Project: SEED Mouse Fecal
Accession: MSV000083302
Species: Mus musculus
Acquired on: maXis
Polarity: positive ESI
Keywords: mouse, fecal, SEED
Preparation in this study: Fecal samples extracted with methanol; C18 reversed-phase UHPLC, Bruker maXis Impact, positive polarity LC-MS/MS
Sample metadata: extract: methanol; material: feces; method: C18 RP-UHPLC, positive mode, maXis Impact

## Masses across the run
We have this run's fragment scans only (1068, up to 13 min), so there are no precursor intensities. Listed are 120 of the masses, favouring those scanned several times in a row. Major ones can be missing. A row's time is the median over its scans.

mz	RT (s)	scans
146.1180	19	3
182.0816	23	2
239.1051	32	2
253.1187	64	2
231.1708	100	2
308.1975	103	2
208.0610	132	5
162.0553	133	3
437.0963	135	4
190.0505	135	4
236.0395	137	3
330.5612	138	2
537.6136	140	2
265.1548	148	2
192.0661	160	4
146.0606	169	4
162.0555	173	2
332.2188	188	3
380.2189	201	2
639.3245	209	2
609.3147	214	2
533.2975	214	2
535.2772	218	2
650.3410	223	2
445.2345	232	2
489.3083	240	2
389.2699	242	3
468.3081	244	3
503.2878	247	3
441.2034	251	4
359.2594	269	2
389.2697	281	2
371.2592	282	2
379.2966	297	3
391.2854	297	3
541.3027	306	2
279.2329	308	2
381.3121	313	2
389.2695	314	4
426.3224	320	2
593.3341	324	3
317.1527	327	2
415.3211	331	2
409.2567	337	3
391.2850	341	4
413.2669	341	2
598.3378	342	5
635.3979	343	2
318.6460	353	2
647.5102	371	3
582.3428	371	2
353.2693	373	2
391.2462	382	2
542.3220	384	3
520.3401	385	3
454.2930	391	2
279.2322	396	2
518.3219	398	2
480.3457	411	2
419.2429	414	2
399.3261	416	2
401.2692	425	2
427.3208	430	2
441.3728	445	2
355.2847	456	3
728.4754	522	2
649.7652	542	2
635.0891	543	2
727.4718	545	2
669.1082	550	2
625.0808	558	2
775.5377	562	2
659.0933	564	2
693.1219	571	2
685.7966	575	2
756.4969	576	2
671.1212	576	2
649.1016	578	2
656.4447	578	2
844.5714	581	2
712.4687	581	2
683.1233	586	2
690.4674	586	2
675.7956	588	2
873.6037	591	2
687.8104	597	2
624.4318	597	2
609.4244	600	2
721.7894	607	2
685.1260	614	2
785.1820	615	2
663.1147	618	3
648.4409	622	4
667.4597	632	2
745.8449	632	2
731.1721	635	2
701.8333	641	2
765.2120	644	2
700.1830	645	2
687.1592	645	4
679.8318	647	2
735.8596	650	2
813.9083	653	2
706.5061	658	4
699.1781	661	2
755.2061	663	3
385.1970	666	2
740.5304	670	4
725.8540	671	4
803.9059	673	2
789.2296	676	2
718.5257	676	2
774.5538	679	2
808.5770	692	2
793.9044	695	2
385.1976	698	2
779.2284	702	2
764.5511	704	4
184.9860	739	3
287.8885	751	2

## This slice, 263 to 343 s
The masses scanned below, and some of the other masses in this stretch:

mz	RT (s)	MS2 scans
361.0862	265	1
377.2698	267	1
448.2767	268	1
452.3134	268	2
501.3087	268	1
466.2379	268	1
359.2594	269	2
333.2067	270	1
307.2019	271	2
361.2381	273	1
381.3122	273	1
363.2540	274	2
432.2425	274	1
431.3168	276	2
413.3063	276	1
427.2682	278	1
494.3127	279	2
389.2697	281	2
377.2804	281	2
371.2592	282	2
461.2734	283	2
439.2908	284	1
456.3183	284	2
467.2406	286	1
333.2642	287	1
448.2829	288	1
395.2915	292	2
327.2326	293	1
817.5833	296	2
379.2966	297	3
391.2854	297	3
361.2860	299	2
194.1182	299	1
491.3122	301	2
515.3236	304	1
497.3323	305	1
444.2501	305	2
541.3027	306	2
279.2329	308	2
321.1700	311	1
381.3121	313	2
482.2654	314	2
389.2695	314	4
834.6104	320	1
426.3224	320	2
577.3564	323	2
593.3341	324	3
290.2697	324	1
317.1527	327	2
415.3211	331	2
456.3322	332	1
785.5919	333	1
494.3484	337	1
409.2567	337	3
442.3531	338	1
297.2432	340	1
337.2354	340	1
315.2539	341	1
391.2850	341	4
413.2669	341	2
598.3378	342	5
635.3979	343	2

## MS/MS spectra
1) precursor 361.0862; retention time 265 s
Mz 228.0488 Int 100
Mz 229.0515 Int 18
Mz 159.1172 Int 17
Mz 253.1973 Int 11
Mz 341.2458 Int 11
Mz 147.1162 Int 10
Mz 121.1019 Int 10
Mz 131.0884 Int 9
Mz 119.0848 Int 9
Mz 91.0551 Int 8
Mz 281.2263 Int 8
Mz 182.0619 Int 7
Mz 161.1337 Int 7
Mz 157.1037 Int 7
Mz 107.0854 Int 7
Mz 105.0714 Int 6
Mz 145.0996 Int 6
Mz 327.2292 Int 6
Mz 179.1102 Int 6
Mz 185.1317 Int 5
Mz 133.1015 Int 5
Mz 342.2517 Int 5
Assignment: Fragments with one fitting formula: 159.1172 C12H15+, 133.1015 C10H13+, 121.1019 C9H13+, 107.0854 C8H11+, 91.0551 C7H7+.

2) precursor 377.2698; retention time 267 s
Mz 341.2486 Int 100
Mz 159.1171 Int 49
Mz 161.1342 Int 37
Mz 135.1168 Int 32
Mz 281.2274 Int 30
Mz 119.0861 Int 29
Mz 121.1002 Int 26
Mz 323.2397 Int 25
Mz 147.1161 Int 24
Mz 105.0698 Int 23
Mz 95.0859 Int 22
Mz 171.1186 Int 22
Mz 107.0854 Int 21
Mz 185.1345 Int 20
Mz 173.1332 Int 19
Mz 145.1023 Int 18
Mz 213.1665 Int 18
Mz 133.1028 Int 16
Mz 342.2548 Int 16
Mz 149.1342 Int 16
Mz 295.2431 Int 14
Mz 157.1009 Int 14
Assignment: [M+H-H2O]+ of C23H38O5; best candidate, uncertain: Norcholic acid, CC(CC(=O)O)C1CCC2C3C(O)CC4CC(O)CCC4(C)C3CC(O)C12C. Confidence 0.56. Likely class: Steroids and steroid derivatives.
Assigned peaks: 95.0859 C7H11+; 105.0698 C8H9+; 107.0854 C8H11+; 119.0861 C9H11+; 135.1168 C10H15+; 145.1023 C11H13+; 157.1009 C12H13+; 159.1171 C12H15+; 173.1332 C13H17+; 281.2274 C21H29+; 295.2431 C22H31+; 323.2397 C23H31O+ loss of 3 H2O; 341.2486 C23H33O2+ loss of 2 H2O
Candidates, with the chance of each: Norcholic acid, CC(CC(=O)O)C1CCC2C3C(O)CC4CC(O)CCC4(C)C3CC(O)C12C as [M+H-H2O]+ (0.56); Noravicholic acid, CC(CC(=O)O)C1C(O)CC2C3C(O)CC4CC(O)CCC4(C)C3CCC21C as [M+H-H2O]+ (0.06); CC(CC(=O)O)C1CCC2C3C=CC4CC(O)CCC4(C)C3CC(O)C12C as [M+H]+ (0.05); Norhyocholic acid, CC(CC(=O)O)C1CCC2C3C(O)C(O)C4CC(O)CCC4(C)C3CCC12C as [M+H-H2O]+ (0.03); something else (0.30)

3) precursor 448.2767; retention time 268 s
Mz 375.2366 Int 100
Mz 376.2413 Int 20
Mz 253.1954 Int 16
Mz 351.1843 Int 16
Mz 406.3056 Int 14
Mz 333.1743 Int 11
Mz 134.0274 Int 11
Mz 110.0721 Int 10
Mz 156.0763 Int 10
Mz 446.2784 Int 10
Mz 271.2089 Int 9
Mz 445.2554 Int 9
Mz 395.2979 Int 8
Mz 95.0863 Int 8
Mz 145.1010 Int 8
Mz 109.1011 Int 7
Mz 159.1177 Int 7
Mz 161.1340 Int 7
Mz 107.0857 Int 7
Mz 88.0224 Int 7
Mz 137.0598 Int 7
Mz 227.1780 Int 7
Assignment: Fragments with one fitting formula: 159.1177 C12H15+, 145.1010 C11H13+, 109.1011 C8H13+, 107.0857 C8H11+, 95.0863 C7H11+.

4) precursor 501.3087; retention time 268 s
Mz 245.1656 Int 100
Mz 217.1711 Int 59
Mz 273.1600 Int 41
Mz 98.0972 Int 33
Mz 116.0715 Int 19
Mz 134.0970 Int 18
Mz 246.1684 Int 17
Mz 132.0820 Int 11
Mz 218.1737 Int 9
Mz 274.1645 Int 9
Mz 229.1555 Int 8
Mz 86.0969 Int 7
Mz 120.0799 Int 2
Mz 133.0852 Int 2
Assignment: Fragments with one fitting formula: 134.0970 C9H12N+, 132.0820 C9H10N+, 116.0715 C5H10NO2+, 98.0972 C6H12N+, 86.0969 C5H12N+.

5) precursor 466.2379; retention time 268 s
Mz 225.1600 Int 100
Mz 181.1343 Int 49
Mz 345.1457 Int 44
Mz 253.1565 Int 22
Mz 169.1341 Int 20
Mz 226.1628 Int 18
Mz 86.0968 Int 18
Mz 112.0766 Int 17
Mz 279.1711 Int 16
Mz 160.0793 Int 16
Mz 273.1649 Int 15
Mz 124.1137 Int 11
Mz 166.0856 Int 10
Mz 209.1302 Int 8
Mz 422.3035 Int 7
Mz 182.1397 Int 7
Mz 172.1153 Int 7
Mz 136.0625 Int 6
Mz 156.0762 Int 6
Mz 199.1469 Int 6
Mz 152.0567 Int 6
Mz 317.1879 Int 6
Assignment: C23H36N3O5S+; most likely C23H35N3O5S as [M+H]+. No structure assigned. Confidence 0.88.
Assigned peaks: 86.0968 C5H12N+; 112.0766 C6H10NO+; 152.0567 C4H10NO5+; 160.0793 C7H14NOS+; 169.1341 C9H17N2O+; 172.1153 C9H18NS+; 181.1343 C10H17N2O+; 209.1302 C11H17N2O2+; 225.1600 C12H21N2O2+; 253.1565 C13H21N2O3+; 279.1711 C15H23N2O3+; 317.1879 C18H25N2O3+; 345.1457 C18H21N2O5+

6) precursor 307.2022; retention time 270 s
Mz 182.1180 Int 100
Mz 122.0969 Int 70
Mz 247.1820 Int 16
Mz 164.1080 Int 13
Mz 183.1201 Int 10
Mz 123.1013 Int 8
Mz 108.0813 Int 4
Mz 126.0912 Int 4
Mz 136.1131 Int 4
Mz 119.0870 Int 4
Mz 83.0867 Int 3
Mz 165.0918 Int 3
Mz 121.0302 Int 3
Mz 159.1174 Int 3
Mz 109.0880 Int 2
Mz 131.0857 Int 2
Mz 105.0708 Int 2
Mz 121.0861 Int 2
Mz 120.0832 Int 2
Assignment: Best ion formula, uncertain: C17H27N2O3+. Confidence 0.51.
Assigned peaks: 108.0813 C7H10N+; 122.0969 C8H12N+; 164.1080 C10H14NO+; 182.1180 C10H16NO2+; 247.1820 C15H23N2O+ loss of C2H4O2

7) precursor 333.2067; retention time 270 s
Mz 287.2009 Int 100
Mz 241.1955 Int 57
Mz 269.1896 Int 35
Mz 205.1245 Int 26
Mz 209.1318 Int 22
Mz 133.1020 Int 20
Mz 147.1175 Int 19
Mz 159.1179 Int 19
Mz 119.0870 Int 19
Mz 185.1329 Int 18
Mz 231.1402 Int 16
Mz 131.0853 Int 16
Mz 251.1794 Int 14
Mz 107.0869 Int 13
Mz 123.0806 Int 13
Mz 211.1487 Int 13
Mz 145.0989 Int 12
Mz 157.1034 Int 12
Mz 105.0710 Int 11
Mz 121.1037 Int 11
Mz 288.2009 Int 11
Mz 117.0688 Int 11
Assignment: C20H29O4+; most likely C20H28O4 as [M+H]+. No structure assigned. Confidence 0.78. Likely class: Prenol lipids.
Assigned peaks: 105.0710 C8H9+; 107.0869 C8H11+; 123.0806 C8H11O+; 131.0853 C10H11+; 133.1020 C10H13+; 147.1175 C11H15+; 159.1179 C12H15+; 185.1329 C14H17+; 211.1487 C16H19+; 241.1955 C18H25+ loss of C2H4O4; 251.1794 C19H23+; 287.2009 C19H27O2+ loss of CH2O2
Candidates for C20H28O4 [M+H]+, with the chance of each: Gibberellin A12, C=C1CC23CC1CCC2C1(C)CCCC(C)(C(=O)O)C1C3C(=O)O (0.16); 7beta,18-Dihydroxykaurenolide, C=C1CC23CC1CCC2C1(C)CCCC2(CO)C(=O)OC(C21)C3O (0.03); something else (0.81)

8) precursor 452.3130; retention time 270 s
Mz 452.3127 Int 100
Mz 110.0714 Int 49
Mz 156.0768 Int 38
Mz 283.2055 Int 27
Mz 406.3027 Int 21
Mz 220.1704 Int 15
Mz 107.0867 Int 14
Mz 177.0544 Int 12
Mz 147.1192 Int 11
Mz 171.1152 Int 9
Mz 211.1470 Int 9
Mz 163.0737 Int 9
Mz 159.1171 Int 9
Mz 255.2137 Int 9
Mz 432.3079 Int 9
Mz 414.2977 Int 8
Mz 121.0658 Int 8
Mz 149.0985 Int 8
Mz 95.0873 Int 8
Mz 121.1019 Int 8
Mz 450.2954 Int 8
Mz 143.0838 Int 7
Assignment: C24H42N3O5+; most likely C24H41N3O5 as [M+H]+. No structure assigned. A better scan would help confirm this. Confidence 0.73.
Assigned peaks: 107.0867 C8H11+; 110.0714 C5H8N3+; 121.0658 C8H9O+; 121.1019 C9H13+; 156.0768 C6H10N3O2+; 159.1171 C12H15+; 163.0737 C8H9N3O+•; 177.0544 C10H9O3+; 220.1704 C14H22NO+; 414.2977 C21H40N3O5+ loss of C3H2; 452.3127 precursor

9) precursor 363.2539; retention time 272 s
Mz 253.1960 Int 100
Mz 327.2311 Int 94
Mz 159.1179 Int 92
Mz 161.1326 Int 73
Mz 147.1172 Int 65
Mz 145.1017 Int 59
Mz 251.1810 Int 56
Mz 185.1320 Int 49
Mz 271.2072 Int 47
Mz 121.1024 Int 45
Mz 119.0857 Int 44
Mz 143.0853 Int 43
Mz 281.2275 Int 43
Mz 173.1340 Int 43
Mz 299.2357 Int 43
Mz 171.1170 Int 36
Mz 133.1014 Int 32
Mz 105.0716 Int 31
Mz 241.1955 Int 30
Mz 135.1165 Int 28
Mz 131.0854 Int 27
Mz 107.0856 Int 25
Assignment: C22H35O4+; most likely C22H34O4 as [M+H]+. No structure assigned. Confidence 0.81. Likely class: Steroids and steroid derivatives.
Assigned peaks: 107.0856 C8H11+; 119.0857 C9H11+; 121.1024 C9H13+; 131.0854 C10H11+; 133.1014 C10H13+; 135.1165 C10H15+; 143.0853 C11H11+; 145.1017 C11H13+; 147.1172 C11H15+; 159.1179 C12H15+; 161.1326 C12H17+; 171.1170 C13H15+; 173.1340 C13H17+; 241.1955 C18H25+; 251.1810 C19H23+; 253.1960 C19H25+; 271.2072 C19H27O+ loss of C3H8O3; 281.2275 C21H29+
Candidates, with the chance of each: Dinorhyocholic acid, CC(C(=O)O)C1CCC2C3C(O)C(O)C4CC(O)CCC4(C)C3CCC12C as [M+H-H2O]+ (0.12); CC1C(=O)OC2CC3C4CCC5CC(O)C(O)CC5(C)C4CCC3(C)C21 as [M+H]+ (0.09); CC(C(=O)O)C1CCC2C3CCC4CC(O)CCC4(C)C3C(=O)CC12C as [M+H]+ (0.08); Dinoravicholic acid, CC(C(=O)O)C1C(O)CC2C3C(O)CC4CC(O)CCC4(C)C3CCC21C as [M+H-H2O]+ (0.07); something else (0.64)

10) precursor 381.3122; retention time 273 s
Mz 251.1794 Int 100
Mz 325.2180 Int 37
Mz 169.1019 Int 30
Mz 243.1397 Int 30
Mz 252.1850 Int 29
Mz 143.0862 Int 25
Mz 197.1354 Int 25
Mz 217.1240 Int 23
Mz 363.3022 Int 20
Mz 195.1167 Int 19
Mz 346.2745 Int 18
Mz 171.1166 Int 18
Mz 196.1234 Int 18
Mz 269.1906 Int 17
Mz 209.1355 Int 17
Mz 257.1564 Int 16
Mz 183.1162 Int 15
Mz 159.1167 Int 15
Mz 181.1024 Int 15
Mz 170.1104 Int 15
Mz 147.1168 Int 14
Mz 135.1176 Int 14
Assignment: Ion formula C22H41N2O3+; adduct and structure open. A better scan would help confirm this. Much of the strong signal is not assigned to this ion.

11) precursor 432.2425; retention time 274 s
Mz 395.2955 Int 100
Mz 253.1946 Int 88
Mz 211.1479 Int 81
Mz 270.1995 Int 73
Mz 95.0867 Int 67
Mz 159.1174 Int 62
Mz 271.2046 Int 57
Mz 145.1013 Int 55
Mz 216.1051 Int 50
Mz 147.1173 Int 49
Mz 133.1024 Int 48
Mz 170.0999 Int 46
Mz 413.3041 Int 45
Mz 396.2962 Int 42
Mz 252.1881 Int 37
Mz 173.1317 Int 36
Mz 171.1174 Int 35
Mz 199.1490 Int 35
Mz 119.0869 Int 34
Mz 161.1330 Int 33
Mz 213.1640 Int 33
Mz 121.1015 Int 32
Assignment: Best ion formula, uncertain: C21H38NO6S+. A better scan would help confirm this. Confidence 0.70.
Assigned peaks: 95.0867 C7H11+; 119.0869 C9H11+; 121.1015 C9H13+; 133.1024 C10H13+; 145.1013 C11H13+; 147.1173 C11H15+; 159.1174 C12H15+; 161.1330 C12H17+; 170.0999 C9H16NS+; 171.1174 C13H15+; 199.1490 C15H19+; 211.1479 C16H19+; 213.1640 C16H21+; 216.1051 C10H18NO2S+; 252.1881 C19H24+•; 270.1995 C19H26O+•

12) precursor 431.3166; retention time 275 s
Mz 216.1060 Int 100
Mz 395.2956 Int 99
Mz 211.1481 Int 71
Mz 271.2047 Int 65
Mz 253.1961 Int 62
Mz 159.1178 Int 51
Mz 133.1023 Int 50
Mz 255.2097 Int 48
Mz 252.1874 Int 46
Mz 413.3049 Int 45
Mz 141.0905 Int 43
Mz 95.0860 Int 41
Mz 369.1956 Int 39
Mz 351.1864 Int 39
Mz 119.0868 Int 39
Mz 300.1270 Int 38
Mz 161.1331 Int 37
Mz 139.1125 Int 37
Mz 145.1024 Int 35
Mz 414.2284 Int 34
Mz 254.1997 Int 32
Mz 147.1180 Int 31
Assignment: Ion formula C27H43O4+; adduct and structure open. Confidence 0.99. Likely class: Steroids and steroid derivatives.
Assigned peaks: 95.0860 C7H11+; 119.0868 C9H11+; 133.1023 C10H13+; 139.1125 C9H15O+; 145.1024 C11H13+; 147.1180 C11H15+; 159.1178 C12H15+; 161.1331 C12H17+; 211.1481 C16H19+; 252.1874 C19H24+•; 253.1961 C19H25+; 395.2956 C27H39O2+ loss of 2 H2O; 413.3049 C27H41O3+ loss of H2O

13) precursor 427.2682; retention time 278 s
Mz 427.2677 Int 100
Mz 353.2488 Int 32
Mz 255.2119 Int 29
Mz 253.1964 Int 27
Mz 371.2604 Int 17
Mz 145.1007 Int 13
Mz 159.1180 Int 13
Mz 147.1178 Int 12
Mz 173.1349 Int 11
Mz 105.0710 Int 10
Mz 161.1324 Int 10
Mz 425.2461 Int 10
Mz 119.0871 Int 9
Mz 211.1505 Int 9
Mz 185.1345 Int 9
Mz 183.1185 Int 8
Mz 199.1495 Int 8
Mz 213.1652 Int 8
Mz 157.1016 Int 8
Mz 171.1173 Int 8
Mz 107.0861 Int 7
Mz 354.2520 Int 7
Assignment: Fragments with one fitting formula: 171.1173 C13H15+, 161.1324 C12H17+, 159.1180 C12H15+, 157.1016 C12H13+, 147.1178 C11H15+, 107.0861 C8H11+, 105.0710 C8H9+.

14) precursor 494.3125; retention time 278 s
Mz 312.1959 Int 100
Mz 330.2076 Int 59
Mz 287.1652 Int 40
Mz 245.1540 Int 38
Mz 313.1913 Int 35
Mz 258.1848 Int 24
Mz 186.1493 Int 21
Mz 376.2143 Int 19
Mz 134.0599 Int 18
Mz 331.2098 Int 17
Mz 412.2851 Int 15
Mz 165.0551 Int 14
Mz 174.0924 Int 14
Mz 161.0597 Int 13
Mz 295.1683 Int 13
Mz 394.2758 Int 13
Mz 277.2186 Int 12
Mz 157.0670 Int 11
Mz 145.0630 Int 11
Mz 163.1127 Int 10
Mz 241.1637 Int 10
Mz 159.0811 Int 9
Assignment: C27H44NO7+; most likely C27H43NO7 as [M+H]+. No structure assigned. A better scan would help confirm this. Confidence 0.81.
Assigned peaks: 134.0599 C8H8NO+; 159.0811 C11H11O+; 161.0597 C10H9O2+; 163.1127 C11H15O+; 165.0551 C9H9O3+; 174.0924 C11H12NO+; 186.1493 C10H20NO2+; 245.1540 C16H21O2+; 277.2186 C18H29O2+; 287.1652 C18H23O3+; 312.1959 C17H28O5+•; 330.2076 C20H28NO3+; 376.2143 C21H30NO5+; 394.2758 C26H36NO2+; 412.2851 C26H38NO3+

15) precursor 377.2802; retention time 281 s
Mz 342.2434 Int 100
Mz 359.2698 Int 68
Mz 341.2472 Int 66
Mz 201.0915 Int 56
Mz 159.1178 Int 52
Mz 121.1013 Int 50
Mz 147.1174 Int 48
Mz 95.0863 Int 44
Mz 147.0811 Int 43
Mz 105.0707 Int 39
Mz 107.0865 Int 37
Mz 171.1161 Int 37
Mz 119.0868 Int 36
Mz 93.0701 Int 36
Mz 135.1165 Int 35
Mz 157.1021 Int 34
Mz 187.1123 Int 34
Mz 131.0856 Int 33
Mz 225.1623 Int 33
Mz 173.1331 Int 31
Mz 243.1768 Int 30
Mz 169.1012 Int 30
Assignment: Best ion formula, uncertain: C22H37N2O3+. Confidence 0.66.
Assigned peaks: 93.0701 C7H9+; 95.0863 C7H11+; 105.0707 C8H9+; 107.0865 C8H11+; 119.0868 C9H11+; 121.1013 C9H13+; 131.0856 C10H11+; 135.1165 C10H15+; 147.0811 C10H11O+; 147.1174 C11H15+; 157.1021 C12H13+; 159.1178 C12H15+; 169.1012 C13H13+; 173.1331 C13H17+; 187.1123 C13H15O+; 201.0915 C13H13O2+; 342.2434 C22H32NO2+ loss of H2O + NH3; 359.2698 C22H35N2O2+ loss of H2O
Candidates for C22H36N2O3 [M+H]+, with the chance of each: CC12CCC(O)CC1=CCC1C2CCC2(C)C(NC(=O)C(N)CO)CCC12 (0.16); something else (0.84)

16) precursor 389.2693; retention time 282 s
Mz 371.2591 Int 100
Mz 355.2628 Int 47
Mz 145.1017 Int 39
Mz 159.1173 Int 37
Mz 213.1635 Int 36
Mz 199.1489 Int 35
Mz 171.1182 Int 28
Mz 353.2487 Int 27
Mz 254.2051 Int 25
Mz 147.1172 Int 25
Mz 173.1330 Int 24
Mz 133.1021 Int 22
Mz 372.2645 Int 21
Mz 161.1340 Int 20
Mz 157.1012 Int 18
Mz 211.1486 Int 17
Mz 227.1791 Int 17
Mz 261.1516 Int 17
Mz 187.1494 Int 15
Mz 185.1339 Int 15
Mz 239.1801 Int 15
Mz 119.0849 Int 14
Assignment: [M+H-2H2O]+ of C24H40O6; a weak lead is alpha-Phocaecholic acid, CC(CC(O)C(=O)O)C1CCC2C3C(O)CC4CC(O)CCC4(C)C3CC(O)C12C or something close to it. Confidence 0.50. Likely class: Steroids and steroid derivatives.
Assigned peaks: 133.1021 C10H13+; 145.1017 C11H13+; 147.1172 C11H15+; 157.1012 C12H13+; 159.1173 C12H15+; 161.1340 C12H17+; 171.1182 C13H15+; 173.1330 C13H17+; 185.1339 C14H17+; 187.1494 C14H19+; 199.1489 C15H19+; 211.1486 C16H19+; 213.1635 C16H21+; 227.1791 C17H23+; 239.1801 C18H23+; 254.2051 C19H26+•; 353.2487 C24H33O2+ loss of 2 H2O; 371.2591 C24H35O3+ loss of H2O
Candidates for C24H40O6 [M+H-2H2O]+, with the chance of each: alpha-Phocaecholic acid, CC(CC(O)C(=O)O)C1CCC2C3C(O)CC4CC(O)CCC4(C)C3CC(O)C12C (0.26); something else (0.74)

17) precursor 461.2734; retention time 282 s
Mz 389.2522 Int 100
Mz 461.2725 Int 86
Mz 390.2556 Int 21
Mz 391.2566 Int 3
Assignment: C21H42NaO9+; most likely C21H42O9 as [M+Na]+. No structure assigned. Confidence 0.78.
Assigned peaks: 389.2522 C18H38NaO7+ loss of C3H4O2; 461.2725 precursor
Candidates for C21H42O9 [M+Na]+, with the chance of each: CC(O)COC(C)COC(C)COC(C)COC(C)COC(C)COCCC(=O)O (0.24); CC(O)COC(C)COC(C)COC(C)COC(C)COC(C)COC(C)C(=O)O (in silico) (0.11); something else (0.65)

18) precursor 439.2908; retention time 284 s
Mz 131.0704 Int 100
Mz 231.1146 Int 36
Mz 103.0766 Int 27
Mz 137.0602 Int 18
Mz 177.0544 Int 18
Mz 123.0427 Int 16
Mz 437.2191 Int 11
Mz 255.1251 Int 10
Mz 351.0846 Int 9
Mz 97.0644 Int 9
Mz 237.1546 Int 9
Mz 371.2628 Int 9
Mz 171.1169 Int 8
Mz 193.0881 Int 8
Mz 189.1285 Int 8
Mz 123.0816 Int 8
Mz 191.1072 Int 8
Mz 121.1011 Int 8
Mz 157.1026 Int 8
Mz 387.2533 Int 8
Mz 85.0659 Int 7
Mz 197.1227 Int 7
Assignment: Elutes with scan 17, and together they fit one molecule, C21H42O9, as [M+Na]+ there and [M+H]+ here. So this ion is probably C21H43O9+.
Assigned peaks: 85.0659 C5H9O+; 97.0644 C6H9O+; 103.0766 C5H11O2+; 121.1011 C9H13+; 123.0816 C8H11O+; 131.0704 C6H11O3+; 137.0602 C8H9O2+; 157.1026 C12H13+; 171.1169 C13H15+; 177.0544 C10H9O3+; 189.1285 C13H17O+; 191.1072 C12H15O2+
Candidates for C21H42O9 [M+H]+, with the chance of each: CC(O)COC(C)COC(C)COC(C)COC(C)COC(C)COC(C)C(=O)O (in silico) (0.12); CC(O)COC(C)COC(C)COC(C)COC(C)COC(C)COCCC(=O)O (0.07); something else (0.81)

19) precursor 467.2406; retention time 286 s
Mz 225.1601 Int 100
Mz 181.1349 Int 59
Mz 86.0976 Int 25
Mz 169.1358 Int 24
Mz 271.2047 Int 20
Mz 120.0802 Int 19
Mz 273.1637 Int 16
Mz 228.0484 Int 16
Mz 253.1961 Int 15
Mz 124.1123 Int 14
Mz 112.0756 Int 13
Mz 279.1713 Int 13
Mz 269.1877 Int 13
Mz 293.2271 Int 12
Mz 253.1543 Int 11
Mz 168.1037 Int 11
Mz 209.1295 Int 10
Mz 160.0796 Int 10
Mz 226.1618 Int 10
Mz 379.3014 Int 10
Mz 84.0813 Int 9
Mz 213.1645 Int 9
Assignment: C23H36N3O5S+; most likely C23H35N3O5S as [M+H]+. No structure assigned. What was isolated is the M+1 isotope of that ion. Confidence 0.70.

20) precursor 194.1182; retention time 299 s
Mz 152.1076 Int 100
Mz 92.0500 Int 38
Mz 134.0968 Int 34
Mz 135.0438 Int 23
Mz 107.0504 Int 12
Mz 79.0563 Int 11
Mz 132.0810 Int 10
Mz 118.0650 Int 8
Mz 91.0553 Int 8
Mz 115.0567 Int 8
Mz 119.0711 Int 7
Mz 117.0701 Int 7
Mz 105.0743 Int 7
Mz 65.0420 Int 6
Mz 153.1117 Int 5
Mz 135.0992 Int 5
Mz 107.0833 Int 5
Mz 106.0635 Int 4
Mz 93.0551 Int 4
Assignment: Likely fusaric acid methyl ester, CCCCc1ccc(C(=O)OC)nc1 (C11H15NO2, [M+H]+). Confidence 0.77. Likely class: Pyridines and derivatives.
Assigned peaks: 91.0553 C7H7+; 92.0500 C6H6N+; 107.0504 C7H7O+ loss of C4H9NO; 117.0701 C9H9+ loss of C2H7NO2; 118.0650 C8H8N+ loss of C3H8O2; 132.0810 C9H10N+ loss of C2H6O2; 134.0968 C9H12N+ (piece *c1ccc(CCCC)cn1); 135.0438 C8H7O2+ loss of C3H9N; 152.1076 C9H14NO+ loss of C2H2O
Candidates for C11H15NO2 [M+H]+, with the chance of each: fusaric acid methyl ester, CCCCc1ccc(C(=O)OC)nc1 (0.77); something else (0.23)

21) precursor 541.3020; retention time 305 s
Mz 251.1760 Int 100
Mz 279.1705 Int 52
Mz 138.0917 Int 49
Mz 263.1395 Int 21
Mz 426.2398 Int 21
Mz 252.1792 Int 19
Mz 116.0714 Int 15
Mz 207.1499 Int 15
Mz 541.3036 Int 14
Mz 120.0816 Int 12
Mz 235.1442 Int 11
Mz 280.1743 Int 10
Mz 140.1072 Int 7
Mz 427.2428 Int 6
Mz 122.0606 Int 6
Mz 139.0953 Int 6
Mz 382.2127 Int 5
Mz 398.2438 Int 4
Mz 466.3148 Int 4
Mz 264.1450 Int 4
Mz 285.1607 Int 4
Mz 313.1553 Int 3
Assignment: C29H41N4O6+; most likely C29H40N4O6 as [M+H]+. No structure assigned. Confidence 0.72.
Assigned peaks: 116.0714 C5H10NO2+; 120.0816 C8H10N+; 122.0606 C7H8NO+; 138.0917 C8H12NO+; 140.1072 C8H14NO+; 207.1499 C12H19N2O+; 235.1442 C13H19N2O2+; 251.1760 C14H23N2O2+; 263.1395 C14H19N2O3+; 279.1705 C15H23N2O3+; 382.2127 C22H28N3O3+; 398.2438 C23H32N3O3+; 426.2398 C24H32N3O4+; 541.3036 precursor

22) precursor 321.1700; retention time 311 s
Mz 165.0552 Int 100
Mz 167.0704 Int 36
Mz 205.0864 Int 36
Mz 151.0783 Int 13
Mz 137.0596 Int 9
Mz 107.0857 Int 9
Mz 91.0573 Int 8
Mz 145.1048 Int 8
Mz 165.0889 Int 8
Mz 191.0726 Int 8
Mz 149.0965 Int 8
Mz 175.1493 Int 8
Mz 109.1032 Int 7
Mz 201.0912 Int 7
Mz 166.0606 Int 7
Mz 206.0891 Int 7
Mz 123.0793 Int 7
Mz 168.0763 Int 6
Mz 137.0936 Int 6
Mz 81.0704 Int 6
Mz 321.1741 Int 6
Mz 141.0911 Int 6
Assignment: Best ion formula, uncertain: C18H25O5+. Confidence 0.64.
Assigned peaks: 81.0704 C6H9+; 107.0857 C8H11+; 137.0596 C8H9O2+; 141.0911 C8H13O2+; 149.0965 C10H13O+; 165.0552 C9H9O3+; 167.0704 C9H11O3+; 175.1493 C13H19+; 201.0912 C13H13O2+; 205.0864 C12H13O3+; 321.1741 precursor

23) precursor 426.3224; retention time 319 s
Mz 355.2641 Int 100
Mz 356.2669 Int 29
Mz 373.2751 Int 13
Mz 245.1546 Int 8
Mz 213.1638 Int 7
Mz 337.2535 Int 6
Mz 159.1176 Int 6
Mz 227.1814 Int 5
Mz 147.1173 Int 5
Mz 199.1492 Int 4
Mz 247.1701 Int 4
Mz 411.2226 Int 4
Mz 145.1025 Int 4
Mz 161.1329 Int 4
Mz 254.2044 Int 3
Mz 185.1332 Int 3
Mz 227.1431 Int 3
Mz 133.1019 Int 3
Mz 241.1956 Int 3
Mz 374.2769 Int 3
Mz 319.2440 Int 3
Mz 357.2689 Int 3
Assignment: Formula C24H40O5, ion [M+NH4]+. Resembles cholic acid (OC1CCC2(C)C(C1)CC(O)C1C2CC(O)C2(C)C(C(C)CCC(=O)O)CCC12) but not peak for peak; possibly an isomer.
Assigned peaks: 133.1019 C10H13+; 145.1025 C11H13+; 147.1173 C11H15+; 159.1176 C12H15+; 161.1329 C12H17+; 185.1332 C14H17+; 199.1492 C15H19+; 213.1638 C16H21+; 227.1431 C16H19O+; 227.1814 C17H23+; 337.2535 C24H33O+; 355.2641 C24H35O2+; 373.2751 C24H37O3+ loss of 2 H2O + NH3

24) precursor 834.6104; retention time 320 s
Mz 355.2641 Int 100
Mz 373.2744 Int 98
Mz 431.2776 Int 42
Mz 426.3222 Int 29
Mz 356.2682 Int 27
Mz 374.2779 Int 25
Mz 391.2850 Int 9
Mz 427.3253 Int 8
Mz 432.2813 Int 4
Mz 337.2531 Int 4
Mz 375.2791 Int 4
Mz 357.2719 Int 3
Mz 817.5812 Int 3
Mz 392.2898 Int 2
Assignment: Appears at about the same time as scan 23, and the two masses fit one molecule, C24H40O5, as [M+NH4]+ there and [2M+NH4]+ here. That would make the ion C48H84NO10+.
Assigned peaks: 337.2531 C24H33O+; 355.2641 C24H35O2+; 373.2744 C24H37O3+; 391.2850 C24H39O4+; 426.3222 C24H44NO5+

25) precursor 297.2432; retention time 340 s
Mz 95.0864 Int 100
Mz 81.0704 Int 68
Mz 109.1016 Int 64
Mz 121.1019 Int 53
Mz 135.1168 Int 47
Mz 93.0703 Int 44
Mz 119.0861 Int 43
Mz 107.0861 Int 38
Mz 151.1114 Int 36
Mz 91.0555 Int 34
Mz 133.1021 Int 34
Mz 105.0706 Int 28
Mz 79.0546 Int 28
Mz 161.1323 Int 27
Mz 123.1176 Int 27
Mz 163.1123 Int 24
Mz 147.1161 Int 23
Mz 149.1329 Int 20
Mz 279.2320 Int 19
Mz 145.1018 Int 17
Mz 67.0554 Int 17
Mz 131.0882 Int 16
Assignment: Ion formula C18H33O3+; adduct and structure open. Confidence 1.00.
Assigned peaks: 67.0554 C5H7+; 79.0546 C6H7+; 81.0704 C6H9+; 91.0555 C7H7+; 93.0703 C7H9+; 95.0864 C7H11+; 105.0706 C8H9+; 107.0861 C8H11+; 109.1016 C8H13+; 119.0861 C9H11+; 121.1019 C9H13+; 123.1176 C9H15+; 133.1021 C10H13+; 135.1168 C10H15+; 145.1018 C11H13+; 149.1329 C11H17+; 151.1114 C10H15O+; 161.1323 C12H17+; 163.1123 C11H15O+; 279.2320 C18H31O2+ loss of H2O

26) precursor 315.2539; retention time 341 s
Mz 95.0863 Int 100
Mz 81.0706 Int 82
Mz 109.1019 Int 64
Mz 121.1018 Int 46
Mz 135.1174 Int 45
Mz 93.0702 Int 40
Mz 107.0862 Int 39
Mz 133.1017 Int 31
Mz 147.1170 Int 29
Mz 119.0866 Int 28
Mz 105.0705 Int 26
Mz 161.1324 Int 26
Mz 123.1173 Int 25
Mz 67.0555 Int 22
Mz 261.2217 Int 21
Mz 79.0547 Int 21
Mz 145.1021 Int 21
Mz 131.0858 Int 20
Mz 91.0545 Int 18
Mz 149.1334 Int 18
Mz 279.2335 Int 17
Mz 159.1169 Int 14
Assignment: C18H35O4+; most likely C18H34O4 as [M+H]+. No structure assigned. Confidence 0.88.
Assigned peaks: 79.0547 C6H7+; 81.0706 C6H9+; 91.0545 C7H7+; 93.0702 C7H9+; 95.0863 C7H11+; 105.0705 C8H9+; 107.0862 C8H11+; 109.1019 C8H13+; 119.0866 C9H11+; 121.1018 C9H13+; 123.1173 C9H15+; 131.0858 C10H11+; 133.1017 C10H13+; 135.1174 C10H15+; 145.1021 C11H13+; 147.1170 C11H15+; 149.1334 C11H17+; 159.1169 C12H15+; 161.1324 C12H17+; 261.2217 C18H29O+ loss of 3 H2O; 279.2335 C18H31O2+ loss of 2 H2O
Candidates for C18H34O4 [M+H]+, with the chance of each: 18-hydroxy-(9,10)-epoxy-octadecanoate, O=C(O)CCCCCCCC1OC1CCCCCCCCO (0.11); something else (0.89)

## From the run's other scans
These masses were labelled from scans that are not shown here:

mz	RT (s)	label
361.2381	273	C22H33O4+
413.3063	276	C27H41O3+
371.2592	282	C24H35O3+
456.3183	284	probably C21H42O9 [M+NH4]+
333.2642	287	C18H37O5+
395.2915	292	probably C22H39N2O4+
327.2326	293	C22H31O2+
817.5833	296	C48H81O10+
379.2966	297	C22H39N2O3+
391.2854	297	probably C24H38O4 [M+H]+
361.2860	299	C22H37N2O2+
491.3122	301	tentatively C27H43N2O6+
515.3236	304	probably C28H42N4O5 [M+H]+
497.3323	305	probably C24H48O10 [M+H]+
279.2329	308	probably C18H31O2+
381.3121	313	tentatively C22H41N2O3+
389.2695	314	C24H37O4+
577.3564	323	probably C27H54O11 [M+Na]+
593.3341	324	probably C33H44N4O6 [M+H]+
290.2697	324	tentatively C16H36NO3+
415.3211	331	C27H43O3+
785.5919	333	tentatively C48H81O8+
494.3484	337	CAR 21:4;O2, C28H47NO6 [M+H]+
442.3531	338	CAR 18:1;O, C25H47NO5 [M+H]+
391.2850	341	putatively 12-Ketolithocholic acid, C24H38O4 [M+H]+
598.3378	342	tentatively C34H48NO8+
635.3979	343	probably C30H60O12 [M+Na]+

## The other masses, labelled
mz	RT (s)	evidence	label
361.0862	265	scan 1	unknown
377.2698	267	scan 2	tentatively Norcholic acid, C23H38O5 [M+H-H2O]+
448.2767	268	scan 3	unknown
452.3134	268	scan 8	probably C24H41N3O5 [M+H]+
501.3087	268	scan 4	unknown
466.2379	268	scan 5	probably C23H35N3O5S [M+H]+
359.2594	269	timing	probably [M+H-2H2O]+ of the molecule that gives 377.2698 (tentatively Norcholic acid)
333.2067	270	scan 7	probably C20H28O4 [M+H]+
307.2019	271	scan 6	tentatively C17H27N2O3+
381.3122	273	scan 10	probably C22H41N2O3+ (the spectrum may be mixed)
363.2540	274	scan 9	probably C22H34O4 [M+H]+
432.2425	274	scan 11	tentatively C21H38NO6S+
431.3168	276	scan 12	C27H43O4+
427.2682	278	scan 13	unknown
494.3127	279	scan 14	probably C27H43NO7 [M+H]+
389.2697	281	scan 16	tentatively alpha-Phocaecholic acid or an isomer, C24H40O6 [M+H-2H2O]+
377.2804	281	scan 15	tentatively C22H37N2O3+
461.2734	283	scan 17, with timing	probably [M+Na]+ of the molecule that gives 439.2908 (C21H42O9)
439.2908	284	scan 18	probably C21H42O9 [M+H]+
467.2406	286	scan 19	perhaps an isotope peak of C23H36N3O5S+
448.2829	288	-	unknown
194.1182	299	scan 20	likely fusaric acid methyl ester, C11H15NO2 [M+H]+
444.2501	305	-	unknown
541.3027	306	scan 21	probably C29H40N4O6 [M+H]+
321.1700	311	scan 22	tentatively C18H25O5+
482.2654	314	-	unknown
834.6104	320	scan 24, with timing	probably [2M+NH4]+ of the molecule that gives 426.3224 (tentatively cholic acid or an isomer)
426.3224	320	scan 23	tentatively cholic acid or an isomer, C24H40O5 [M+NH4]+
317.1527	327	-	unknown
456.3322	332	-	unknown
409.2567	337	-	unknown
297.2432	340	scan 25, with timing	probably [M+H-H2O]+ of the molecule that gives 315.2539 (C18H34O4)
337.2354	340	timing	probably [M+Na]+ of the molecule that gives 315.2539 (C18H34O4)
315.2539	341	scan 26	probably C18H34O4 [M+H]+
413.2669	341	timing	probably [M+Na]+ of the molecule that gives 391.2850 (putatively 12-Ketolithocholic acid)

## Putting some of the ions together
- At 267 s, 2 masses probably come from one molecule, tentatively Norcholic acid (C23H38O5): 377.2698 [M+H-H2O]+ and 359.2594 [M+H-2H2O]+.
- At 284 s, 2 masses probably come from one molecule, C21H42O9: 439.2908 [M+H]+ and 461.2734 [M+Na]+.
- At 320 s, 2 masses probably come from one molecule, tentatively cholic acid or an isomer (C24H40O5): 426.3224 [M+NH4]+ and 834.6104 [2M+NH4]+.
- At 341 s, 3 masses probably come from one molecule, C18H34O4: 315.2539 [M+H]+, 337.2354 [M+Na]+ and 297.2432 [M+H-H2O]+.
- At 341 s, 2 masses probably come from one molecule, putatively 12-Ketolithocholic acid (C24H38O4): 391.2850 [M+H]+ and 413.2669 [M+Na]+.